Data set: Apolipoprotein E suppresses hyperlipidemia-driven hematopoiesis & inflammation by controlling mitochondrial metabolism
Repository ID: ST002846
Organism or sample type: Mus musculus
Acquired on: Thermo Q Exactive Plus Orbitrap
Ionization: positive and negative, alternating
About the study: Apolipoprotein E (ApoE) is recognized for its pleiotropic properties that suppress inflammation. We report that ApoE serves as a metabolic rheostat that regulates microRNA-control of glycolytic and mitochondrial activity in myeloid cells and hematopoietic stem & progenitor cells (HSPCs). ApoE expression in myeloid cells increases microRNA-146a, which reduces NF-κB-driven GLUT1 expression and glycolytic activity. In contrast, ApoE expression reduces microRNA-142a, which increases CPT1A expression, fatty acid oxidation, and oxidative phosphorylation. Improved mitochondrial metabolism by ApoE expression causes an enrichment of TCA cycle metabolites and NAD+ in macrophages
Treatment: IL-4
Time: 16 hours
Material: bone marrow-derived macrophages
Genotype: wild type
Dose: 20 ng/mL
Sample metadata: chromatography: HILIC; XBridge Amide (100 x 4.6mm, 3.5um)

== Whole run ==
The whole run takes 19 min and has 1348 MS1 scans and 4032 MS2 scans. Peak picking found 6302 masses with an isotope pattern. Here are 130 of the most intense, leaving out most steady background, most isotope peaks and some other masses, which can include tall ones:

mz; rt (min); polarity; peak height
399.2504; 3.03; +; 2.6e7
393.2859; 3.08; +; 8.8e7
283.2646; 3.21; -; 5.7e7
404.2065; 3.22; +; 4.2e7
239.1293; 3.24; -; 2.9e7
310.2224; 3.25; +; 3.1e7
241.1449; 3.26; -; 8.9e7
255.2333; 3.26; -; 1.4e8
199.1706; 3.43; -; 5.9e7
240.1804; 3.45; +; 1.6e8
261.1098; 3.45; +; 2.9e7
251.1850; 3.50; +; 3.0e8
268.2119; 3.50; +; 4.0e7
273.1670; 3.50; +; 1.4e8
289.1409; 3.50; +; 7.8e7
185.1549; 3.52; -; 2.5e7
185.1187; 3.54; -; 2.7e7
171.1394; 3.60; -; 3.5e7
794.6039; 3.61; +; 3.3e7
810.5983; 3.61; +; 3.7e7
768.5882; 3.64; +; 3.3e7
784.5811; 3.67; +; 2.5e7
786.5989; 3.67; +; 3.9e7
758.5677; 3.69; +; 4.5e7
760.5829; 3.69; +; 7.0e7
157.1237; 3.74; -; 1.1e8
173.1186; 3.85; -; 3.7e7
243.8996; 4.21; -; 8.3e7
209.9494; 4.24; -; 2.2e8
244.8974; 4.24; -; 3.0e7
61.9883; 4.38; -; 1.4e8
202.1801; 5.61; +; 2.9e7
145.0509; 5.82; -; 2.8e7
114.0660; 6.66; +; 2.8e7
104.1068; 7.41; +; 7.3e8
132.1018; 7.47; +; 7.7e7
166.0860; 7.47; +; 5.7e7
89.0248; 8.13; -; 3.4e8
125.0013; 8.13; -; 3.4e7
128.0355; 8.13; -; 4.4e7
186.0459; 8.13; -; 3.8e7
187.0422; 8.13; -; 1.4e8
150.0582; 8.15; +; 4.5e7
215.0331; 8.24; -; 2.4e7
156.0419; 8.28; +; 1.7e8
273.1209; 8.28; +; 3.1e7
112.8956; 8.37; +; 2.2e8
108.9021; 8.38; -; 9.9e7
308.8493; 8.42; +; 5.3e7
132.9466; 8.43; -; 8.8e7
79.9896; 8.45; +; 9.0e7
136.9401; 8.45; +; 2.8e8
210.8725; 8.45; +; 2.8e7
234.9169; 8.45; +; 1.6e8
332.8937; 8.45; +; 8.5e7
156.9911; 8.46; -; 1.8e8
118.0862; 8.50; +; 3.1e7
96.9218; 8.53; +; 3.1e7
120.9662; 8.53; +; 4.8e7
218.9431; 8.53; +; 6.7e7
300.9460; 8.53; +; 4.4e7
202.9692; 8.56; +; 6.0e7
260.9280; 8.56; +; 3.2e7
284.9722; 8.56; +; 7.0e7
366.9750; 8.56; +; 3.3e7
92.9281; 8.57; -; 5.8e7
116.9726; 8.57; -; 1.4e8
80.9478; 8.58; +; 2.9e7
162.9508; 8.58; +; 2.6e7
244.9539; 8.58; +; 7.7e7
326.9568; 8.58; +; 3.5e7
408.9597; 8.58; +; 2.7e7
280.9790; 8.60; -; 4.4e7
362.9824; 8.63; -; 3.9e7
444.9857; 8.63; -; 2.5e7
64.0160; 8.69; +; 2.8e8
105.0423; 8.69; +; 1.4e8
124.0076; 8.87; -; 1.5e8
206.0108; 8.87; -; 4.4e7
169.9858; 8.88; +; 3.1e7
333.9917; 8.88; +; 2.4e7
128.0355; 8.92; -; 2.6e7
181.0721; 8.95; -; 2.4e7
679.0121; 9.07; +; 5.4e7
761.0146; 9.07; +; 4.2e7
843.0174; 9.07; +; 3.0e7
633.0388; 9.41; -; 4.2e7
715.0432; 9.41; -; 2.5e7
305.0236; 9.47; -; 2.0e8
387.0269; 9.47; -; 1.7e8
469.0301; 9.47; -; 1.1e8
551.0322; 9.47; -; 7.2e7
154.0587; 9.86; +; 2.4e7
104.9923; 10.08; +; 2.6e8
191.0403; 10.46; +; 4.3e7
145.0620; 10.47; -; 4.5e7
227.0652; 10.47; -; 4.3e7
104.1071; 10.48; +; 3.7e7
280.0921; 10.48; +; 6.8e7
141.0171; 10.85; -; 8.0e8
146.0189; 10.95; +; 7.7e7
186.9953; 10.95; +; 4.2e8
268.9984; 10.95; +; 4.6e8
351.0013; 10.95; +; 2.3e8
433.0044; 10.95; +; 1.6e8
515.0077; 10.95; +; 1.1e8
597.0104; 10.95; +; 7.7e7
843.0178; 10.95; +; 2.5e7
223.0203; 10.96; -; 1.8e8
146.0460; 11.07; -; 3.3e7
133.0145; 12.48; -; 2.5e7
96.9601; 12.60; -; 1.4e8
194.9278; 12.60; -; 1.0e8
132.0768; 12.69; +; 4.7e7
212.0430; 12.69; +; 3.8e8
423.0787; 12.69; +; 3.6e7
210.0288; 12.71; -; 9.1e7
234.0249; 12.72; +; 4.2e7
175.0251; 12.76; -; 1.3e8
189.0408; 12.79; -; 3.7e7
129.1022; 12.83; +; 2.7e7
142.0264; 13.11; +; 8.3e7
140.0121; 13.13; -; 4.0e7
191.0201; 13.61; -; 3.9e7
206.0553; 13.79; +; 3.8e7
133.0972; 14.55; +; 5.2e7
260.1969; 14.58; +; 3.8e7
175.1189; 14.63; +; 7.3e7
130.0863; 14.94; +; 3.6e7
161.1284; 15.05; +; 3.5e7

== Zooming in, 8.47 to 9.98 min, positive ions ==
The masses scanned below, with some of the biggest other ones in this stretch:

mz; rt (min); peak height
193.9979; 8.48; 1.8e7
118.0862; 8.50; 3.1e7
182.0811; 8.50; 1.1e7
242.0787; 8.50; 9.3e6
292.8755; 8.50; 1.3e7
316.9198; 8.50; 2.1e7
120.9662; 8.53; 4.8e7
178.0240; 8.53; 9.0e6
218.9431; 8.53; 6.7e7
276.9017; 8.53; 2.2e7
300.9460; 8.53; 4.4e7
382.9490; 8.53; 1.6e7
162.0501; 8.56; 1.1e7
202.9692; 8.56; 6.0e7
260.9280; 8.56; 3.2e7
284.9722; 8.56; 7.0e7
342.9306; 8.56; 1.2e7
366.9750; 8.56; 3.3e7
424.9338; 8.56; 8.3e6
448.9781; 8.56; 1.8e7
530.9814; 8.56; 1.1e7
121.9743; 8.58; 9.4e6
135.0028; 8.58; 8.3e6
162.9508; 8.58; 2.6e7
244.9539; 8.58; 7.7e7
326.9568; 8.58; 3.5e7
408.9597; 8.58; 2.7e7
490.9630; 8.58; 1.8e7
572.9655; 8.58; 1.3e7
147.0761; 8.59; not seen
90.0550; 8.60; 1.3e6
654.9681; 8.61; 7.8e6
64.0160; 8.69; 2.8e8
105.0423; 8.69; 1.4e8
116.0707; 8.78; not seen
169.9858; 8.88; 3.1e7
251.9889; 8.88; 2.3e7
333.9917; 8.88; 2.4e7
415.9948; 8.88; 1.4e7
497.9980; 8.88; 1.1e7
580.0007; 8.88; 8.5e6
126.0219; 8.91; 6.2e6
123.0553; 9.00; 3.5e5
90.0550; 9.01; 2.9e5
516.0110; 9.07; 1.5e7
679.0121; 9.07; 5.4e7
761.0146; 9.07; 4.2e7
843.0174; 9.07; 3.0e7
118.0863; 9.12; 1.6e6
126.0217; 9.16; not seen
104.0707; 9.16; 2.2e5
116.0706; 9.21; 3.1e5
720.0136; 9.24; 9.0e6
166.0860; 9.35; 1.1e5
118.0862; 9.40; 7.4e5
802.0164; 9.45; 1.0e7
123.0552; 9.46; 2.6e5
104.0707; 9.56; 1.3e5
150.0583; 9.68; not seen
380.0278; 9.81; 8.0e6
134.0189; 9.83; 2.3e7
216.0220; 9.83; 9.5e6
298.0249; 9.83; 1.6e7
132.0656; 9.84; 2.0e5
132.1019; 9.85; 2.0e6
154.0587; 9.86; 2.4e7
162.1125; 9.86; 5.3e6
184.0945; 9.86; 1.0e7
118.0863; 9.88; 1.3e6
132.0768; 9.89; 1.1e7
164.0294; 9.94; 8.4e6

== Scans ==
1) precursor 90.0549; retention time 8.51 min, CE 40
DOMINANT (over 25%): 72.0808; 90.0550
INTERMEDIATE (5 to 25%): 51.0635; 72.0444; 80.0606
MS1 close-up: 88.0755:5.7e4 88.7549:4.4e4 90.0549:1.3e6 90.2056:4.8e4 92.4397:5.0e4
Best ion formula, uncertain: C3H8NO2+.

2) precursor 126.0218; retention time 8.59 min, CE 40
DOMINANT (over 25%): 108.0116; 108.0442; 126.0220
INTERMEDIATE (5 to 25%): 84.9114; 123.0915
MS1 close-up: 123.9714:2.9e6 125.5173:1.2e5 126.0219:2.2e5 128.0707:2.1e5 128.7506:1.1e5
Best ion formula, uncertain: C2H8NO3S+.

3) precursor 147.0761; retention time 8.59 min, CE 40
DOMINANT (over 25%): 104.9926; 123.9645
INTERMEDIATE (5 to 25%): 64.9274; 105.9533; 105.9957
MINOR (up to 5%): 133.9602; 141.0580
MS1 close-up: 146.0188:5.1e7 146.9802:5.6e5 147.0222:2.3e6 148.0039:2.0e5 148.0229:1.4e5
The ion is C5H11N2O3+. Some main peaks are unassigned, so the spectrum may be mixed.

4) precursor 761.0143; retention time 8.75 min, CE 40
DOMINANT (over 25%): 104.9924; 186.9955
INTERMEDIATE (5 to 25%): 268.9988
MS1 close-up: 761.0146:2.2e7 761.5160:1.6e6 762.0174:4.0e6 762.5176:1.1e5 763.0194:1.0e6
Probably not a sample metabolite as such: salt cluster ion, C18H27O18Na10+. (p = 0.85)

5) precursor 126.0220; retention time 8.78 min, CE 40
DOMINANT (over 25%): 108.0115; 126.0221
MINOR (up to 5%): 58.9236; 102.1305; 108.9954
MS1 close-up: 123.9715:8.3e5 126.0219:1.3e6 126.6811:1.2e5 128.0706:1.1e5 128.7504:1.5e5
Taurine, NCCS(=O)(=O)O; C2H7NO3S, [M+H]+. No standard was run. (p = 0.90). Likely class: Organic sulfonic acids and derivatives.
Fragment ions:
108.0115: C2H6NO2S+ (H2O lost)
126.0221: C2H8NO3S+ precursor
Possible structures for C2H7NO3S [M+H]+ (probability):
Taurine, NCCS(=O)(=O)O 0.90
other 0.10

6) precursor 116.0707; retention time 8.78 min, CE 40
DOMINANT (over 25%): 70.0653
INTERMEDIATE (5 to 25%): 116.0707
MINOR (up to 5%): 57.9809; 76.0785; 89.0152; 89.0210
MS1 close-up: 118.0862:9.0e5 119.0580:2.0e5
C5H10NO2+; most likely C5H9NO2 as [M+H]+. No structure assigned. (p = 0.95). Likely class: Carboxylic acids and derivatives.
Fragment ions:
70.0653: C4H8N+ (CH2O2 lost)
116.0707: C5H10NO2+ precursor
Possible structures for C5H9NO2 [M+H]+ (probability):
Proline, O=C(O)C1CCCN1 0.34
Allylglycine, C=CCC(N)C(=O)O 0.05
other 0.61

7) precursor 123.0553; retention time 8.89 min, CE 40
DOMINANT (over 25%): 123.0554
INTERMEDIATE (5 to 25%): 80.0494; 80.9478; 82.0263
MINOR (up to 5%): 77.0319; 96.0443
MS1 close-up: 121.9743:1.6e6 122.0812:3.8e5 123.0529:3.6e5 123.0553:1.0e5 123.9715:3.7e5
The ion is C6H7N2O+.

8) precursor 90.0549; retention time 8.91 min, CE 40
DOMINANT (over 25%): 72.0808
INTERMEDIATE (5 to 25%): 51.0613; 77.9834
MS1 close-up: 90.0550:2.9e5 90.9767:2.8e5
The ion is C3H8NO2+. Some main peaks are unassigned, so the spectrum may be mixed.

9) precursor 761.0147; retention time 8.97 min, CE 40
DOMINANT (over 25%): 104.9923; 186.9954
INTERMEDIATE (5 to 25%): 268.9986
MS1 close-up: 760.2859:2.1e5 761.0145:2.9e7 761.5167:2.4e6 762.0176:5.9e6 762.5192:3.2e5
Probably not a sample metabolite as such: salt cluster ion, C18H27O18Na10+. (p = 0.85)

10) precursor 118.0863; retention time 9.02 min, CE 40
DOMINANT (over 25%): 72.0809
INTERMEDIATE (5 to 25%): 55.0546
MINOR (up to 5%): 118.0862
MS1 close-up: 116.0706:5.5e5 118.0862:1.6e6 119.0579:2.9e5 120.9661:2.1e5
The ion is C5H12NO2+. (p = 1.00). Likely class: Carboxylic acids and derivatives.
Fragment ions:
55.0546: C4H7+ (CH5NO2 lost)
72.0809: C4H10N+ (CH2O2 lost)
118.0862: C5H12NO2+ precursor

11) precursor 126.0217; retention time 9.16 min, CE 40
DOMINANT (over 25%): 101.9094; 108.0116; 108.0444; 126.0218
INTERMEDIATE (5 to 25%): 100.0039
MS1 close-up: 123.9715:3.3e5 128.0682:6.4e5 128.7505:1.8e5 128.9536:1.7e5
[M+H]+ of C2H7NO3S, probably Taurine, NCCS(=O)(=O)O.

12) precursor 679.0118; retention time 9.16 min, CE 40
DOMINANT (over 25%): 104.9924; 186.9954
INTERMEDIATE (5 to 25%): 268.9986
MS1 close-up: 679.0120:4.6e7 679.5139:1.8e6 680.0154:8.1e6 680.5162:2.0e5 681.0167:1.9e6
Probably not a sample metabolite as such: salt cluster ion, C16H24O16Na9+. (p = 0.62)

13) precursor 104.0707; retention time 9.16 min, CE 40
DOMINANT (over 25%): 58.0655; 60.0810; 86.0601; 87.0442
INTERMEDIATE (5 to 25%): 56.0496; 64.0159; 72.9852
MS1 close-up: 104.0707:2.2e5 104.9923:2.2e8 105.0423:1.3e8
C4H10NO2+; most likely C4H9NO2 as [M+H]+. No structure assigned. (p = 0.87).
Fragment ions:
56.0496: C3H6N+ (CH4O2 lost)
58.0655: C3H8N+ (CH2O2 lost)
60.0810: C3H10N+ (CO2 lost)
86.0601: C4H8NO+ (H2O lost)
87.0442: C4H7O2+ (NH3 lost)

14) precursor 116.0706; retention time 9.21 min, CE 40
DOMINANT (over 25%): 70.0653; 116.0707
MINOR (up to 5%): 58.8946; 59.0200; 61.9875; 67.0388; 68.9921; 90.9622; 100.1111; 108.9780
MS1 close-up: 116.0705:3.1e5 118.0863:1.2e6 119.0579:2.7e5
C5H10NO2+; most likely C5H9NO2 as [M+H]+. No structure assigned. (p = 0.94). Likely class: Carboxylic acids and derivatives.
Fragment ions:
70.0653: C4H8N+ (CH2O2 lost)
116.0707: C5H10NO2+ precursor
Possible structures for C5H9NO2 [M+H]+ (probability):
Proline, O=C(O)C1CCCN1 0.47
Allylglycine, C=CCC(N)C(=O)O 0.04
other 0.49

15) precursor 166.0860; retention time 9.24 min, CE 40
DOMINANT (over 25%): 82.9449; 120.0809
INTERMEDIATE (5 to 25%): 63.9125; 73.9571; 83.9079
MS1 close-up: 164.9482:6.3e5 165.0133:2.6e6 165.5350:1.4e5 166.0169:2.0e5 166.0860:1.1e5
C9H12NO2+; most likely C9H11NO2 as [M+H]+. No structure assigned. (p = 0.78) The spectrum may be mixed.
Fragment ions:
120.0809: C8H10N+ (CH2O2 lost)
Possible structures for C9H11NO2 [M+H]+ (probability):
Phenylalanine, NC(Cc1ccccc1)C(=O)O 0.17
other 0.83

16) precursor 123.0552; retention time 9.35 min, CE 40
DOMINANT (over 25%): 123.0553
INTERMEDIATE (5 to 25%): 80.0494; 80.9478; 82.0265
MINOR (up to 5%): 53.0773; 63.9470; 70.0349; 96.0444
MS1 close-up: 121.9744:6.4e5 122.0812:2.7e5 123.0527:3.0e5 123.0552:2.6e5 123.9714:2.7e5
The ion is C6H7N2O+.

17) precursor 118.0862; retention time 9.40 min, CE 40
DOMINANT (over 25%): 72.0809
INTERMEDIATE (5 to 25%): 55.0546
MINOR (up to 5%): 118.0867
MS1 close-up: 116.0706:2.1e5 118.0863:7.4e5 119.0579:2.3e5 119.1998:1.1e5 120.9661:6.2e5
The ion is C5H12NO2+. (p = 1.00). Likely class: Carboxylic acids and derivatives.
Fragment ions:
55.0546: C4H7+ (CH5NO2 lost)
72.0809: C4H10N+ (CH2O2 lost)
118.0867: C5H12NO2+ precursor

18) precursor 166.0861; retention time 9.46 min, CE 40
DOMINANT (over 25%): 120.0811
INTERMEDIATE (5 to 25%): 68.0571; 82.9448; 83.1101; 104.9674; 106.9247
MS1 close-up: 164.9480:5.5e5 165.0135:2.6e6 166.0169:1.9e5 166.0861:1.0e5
C9H12NO2+; most likely C9H11NO2 as [M+H]+. No structure assigned. (p = 0.95).
Fragment ions:
120.0811: C8H10N+ (CH2O2 lost)
Possible structures for C9H11NO2 [M+H]+ (probability):
Phenylalanine, NC(Cc1ccccc1)C(=O)O 0.15
other 0.85

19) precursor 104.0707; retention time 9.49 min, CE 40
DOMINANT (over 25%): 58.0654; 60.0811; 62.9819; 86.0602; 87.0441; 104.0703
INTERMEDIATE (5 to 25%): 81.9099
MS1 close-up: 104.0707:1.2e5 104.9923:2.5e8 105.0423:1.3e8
C4H10NO2+; most likely C4H9NO2 as [M+H]+. No structure assigned. (p = 0.86).
Fragment ions:
58.0654: C3H8N+ (CH2O2 lost)
60.0811: C3H10N+ (CO2 lost)
86.0602: C4H8NO+ (H2O lost)
87.0441: C4H7O2+ (NH3 lost)
104.0703: C4H10NO2+ precursor

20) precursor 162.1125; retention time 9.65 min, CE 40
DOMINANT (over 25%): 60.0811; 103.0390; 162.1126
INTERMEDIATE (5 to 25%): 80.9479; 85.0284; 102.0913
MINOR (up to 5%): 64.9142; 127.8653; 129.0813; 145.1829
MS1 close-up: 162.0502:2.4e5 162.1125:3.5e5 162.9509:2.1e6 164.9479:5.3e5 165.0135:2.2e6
The ion is C7H16NO3+. (p = 1.00).
Fragment ions:
60.0811: C3H10N+ (C4H6O3 lost)
85.0284: C4H5O2+
102.0913: C5H12NO+ (C2H4O2 lost)
103.0390: C4H7O3+ (C3H9N lost)
162.1126: C7H16NO3+ precursor

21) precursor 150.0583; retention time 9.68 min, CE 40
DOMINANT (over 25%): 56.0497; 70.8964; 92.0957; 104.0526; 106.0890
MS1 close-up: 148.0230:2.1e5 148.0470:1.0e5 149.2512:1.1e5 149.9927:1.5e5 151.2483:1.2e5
C5H12NO2S+; most likely C5H11NO2S as [M+H]+. No structure assigned.

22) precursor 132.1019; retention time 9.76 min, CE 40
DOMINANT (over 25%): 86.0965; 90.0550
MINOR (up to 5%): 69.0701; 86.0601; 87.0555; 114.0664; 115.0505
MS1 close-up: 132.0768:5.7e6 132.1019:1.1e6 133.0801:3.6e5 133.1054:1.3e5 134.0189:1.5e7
C6H14NO2+; most likely C6H13NO2 as [M+H]+. No structure assigned. (p = 0.98).
Fragment ions:
86.0965: C5H12N+ (CH2O2 lost)
90.0550: C3H8NO2+ (C3H6 lost)

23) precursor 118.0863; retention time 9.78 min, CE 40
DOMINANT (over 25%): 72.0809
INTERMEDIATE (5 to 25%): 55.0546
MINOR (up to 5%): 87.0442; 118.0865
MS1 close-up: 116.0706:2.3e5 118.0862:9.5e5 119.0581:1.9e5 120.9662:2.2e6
The ion is C5H12NO2+. (p = 1.00). Likely class: Carboxylic acids and derivatives.
Fragment ions:
55.0546: C4H7+ (CH5NO2 lost)
72.0809: C4H10N+ (CH2O2 lost)
118.0865: C5H12NO2+ precursor

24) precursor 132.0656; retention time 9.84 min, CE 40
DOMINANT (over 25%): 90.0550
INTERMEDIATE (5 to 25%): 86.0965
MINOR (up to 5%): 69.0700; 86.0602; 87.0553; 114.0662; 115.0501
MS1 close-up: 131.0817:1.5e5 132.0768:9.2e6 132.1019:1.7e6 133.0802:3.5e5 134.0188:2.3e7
C5H10NO3+; most likely C5H9NO3 as [M+H]+. No structure assigned. (p = 0.97).
Fragment ions:
90.0550: C3H8NO2+ (C2H2O lost)
Possible structures for C5H9NO3 [M+H]+ (probability):
N-acetylalanine, CC(=O)NC(C)C(=O)O 0.28
other 0.72

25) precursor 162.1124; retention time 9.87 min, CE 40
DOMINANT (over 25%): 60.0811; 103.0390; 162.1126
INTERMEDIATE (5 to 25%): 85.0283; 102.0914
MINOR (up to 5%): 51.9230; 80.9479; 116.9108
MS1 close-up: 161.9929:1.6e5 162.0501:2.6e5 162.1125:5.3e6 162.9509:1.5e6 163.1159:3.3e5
The ion is C7H16NO3+. (p = 1.00).
Fragment ions:
60.0811: C3H10N+ (C4H6O3 lost)
85.0283: C4H5O2+
102.0914: C5H12NO+ (C2H4O2 lost)
103.0390: C4H7O3+ (C3H9N lost)
162.1126: C7H16NO3+ precursor

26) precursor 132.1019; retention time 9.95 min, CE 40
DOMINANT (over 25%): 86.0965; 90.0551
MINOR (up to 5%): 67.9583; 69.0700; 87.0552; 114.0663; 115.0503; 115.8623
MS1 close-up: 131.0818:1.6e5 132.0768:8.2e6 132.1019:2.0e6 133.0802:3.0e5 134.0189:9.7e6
C6H14NO2+; most likely C6H13NO2 as [M+H]+. No structure assigned. (p = 0.99). Likely class: Carboxylic acids and derivatives.
Fragment ions:
86.0965: C5H12N+ (CH2O2 lost)
90.0551: C3H8NO2+ (C3H6 lost)

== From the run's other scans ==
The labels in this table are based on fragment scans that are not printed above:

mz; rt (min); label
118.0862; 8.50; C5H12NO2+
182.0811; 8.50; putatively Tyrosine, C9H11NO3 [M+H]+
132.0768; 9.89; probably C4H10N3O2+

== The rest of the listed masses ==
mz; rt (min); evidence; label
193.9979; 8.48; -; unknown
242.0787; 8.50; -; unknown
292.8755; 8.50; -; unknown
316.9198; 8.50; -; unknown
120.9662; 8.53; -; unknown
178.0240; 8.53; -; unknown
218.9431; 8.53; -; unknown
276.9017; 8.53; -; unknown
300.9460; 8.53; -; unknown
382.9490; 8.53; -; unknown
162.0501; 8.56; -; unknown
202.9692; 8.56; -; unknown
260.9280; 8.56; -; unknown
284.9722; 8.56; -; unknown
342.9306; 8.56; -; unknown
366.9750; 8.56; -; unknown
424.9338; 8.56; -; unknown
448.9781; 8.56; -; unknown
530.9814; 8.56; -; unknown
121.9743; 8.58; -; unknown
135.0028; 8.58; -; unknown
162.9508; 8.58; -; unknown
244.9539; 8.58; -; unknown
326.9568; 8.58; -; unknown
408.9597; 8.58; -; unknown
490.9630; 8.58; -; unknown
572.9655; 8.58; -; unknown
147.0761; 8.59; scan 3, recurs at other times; probably C5H11N2O3+ (the spectrum may be mixed) (not in the survey scan, so doubtful) (perhaps background, or a peak's tail)
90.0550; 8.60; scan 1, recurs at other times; tentatively C3H8NO2+ (perhaps background, or a peak's tail)
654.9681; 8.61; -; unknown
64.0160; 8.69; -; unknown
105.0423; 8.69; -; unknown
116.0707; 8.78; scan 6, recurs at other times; probably C5H9NO2 [M+H]+ (not in the survey scan, so doubtful) (perhaps background, or a peak's tail)
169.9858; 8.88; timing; probably [M+2Na-H]+ of the molecule that gives 126.0219 (Taurine)
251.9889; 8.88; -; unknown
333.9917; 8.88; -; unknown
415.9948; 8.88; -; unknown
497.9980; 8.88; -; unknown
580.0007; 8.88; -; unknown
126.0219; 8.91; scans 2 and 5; Taurine, C2H7NO3S [M+H]+
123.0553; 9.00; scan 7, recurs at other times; probably C6H7N2O+ (perhaps background, or a peak's tail)
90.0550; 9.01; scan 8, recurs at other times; probably C3H8NO2+ (the spectrum may be mixed) (perhaps background, or a peak's tail)
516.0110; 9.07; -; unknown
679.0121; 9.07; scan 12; probably a salt cluster ion
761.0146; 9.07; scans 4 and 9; probably a salt cluster ion
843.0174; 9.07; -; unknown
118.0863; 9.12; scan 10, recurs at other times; C5H12NO2+ (perhaps background, or a peak's tail)
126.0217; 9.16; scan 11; likely Taurine, C2H7NO3S [M+H]+ (not in the survey scan, so doubtful)
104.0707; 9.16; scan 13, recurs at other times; probably C4H9NO2 [M+H]+ (perhaps background, or a peak's tail)
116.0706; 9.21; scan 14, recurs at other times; probably C5H9NO2 [M+H]+ (perhaps background, or a peak's tail)
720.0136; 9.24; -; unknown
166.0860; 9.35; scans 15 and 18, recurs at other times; probably C9H11NO2 [M+H]+ (the spectrum may be mixed) (perhaps background, or a peak's tail)
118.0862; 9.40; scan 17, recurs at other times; C5H12NO2+ (perhaps background, or a peak's tail)
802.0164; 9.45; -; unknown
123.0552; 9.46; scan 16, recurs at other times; probably C6H7N2O+ (perhaps background, or a peak's tail)
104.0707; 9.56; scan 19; probably C4H9NO2 [M+H]+
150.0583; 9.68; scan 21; probably C5H11NO2S [M+H]+ (not in the survey scan, so doubtful)
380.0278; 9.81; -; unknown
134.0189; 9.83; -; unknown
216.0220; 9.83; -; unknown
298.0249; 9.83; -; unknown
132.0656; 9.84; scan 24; probably C5H9NO3 [M+H]+
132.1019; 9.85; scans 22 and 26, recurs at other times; probably C6H13NO2 [M+H]+ (perhaps background, or a peak's tail)
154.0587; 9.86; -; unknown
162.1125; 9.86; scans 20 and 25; C7H16NO3+
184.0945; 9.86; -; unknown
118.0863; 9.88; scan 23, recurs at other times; C5H12NO2+ (perhaps background, or a peak's tail)
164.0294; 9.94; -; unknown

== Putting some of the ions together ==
- At 8.91 min, 2 masses probably come from one molecule, Taurine (C2H7NO3S): 126.0219 [M+H]+ and 169.9858 [M+2Na-H]+.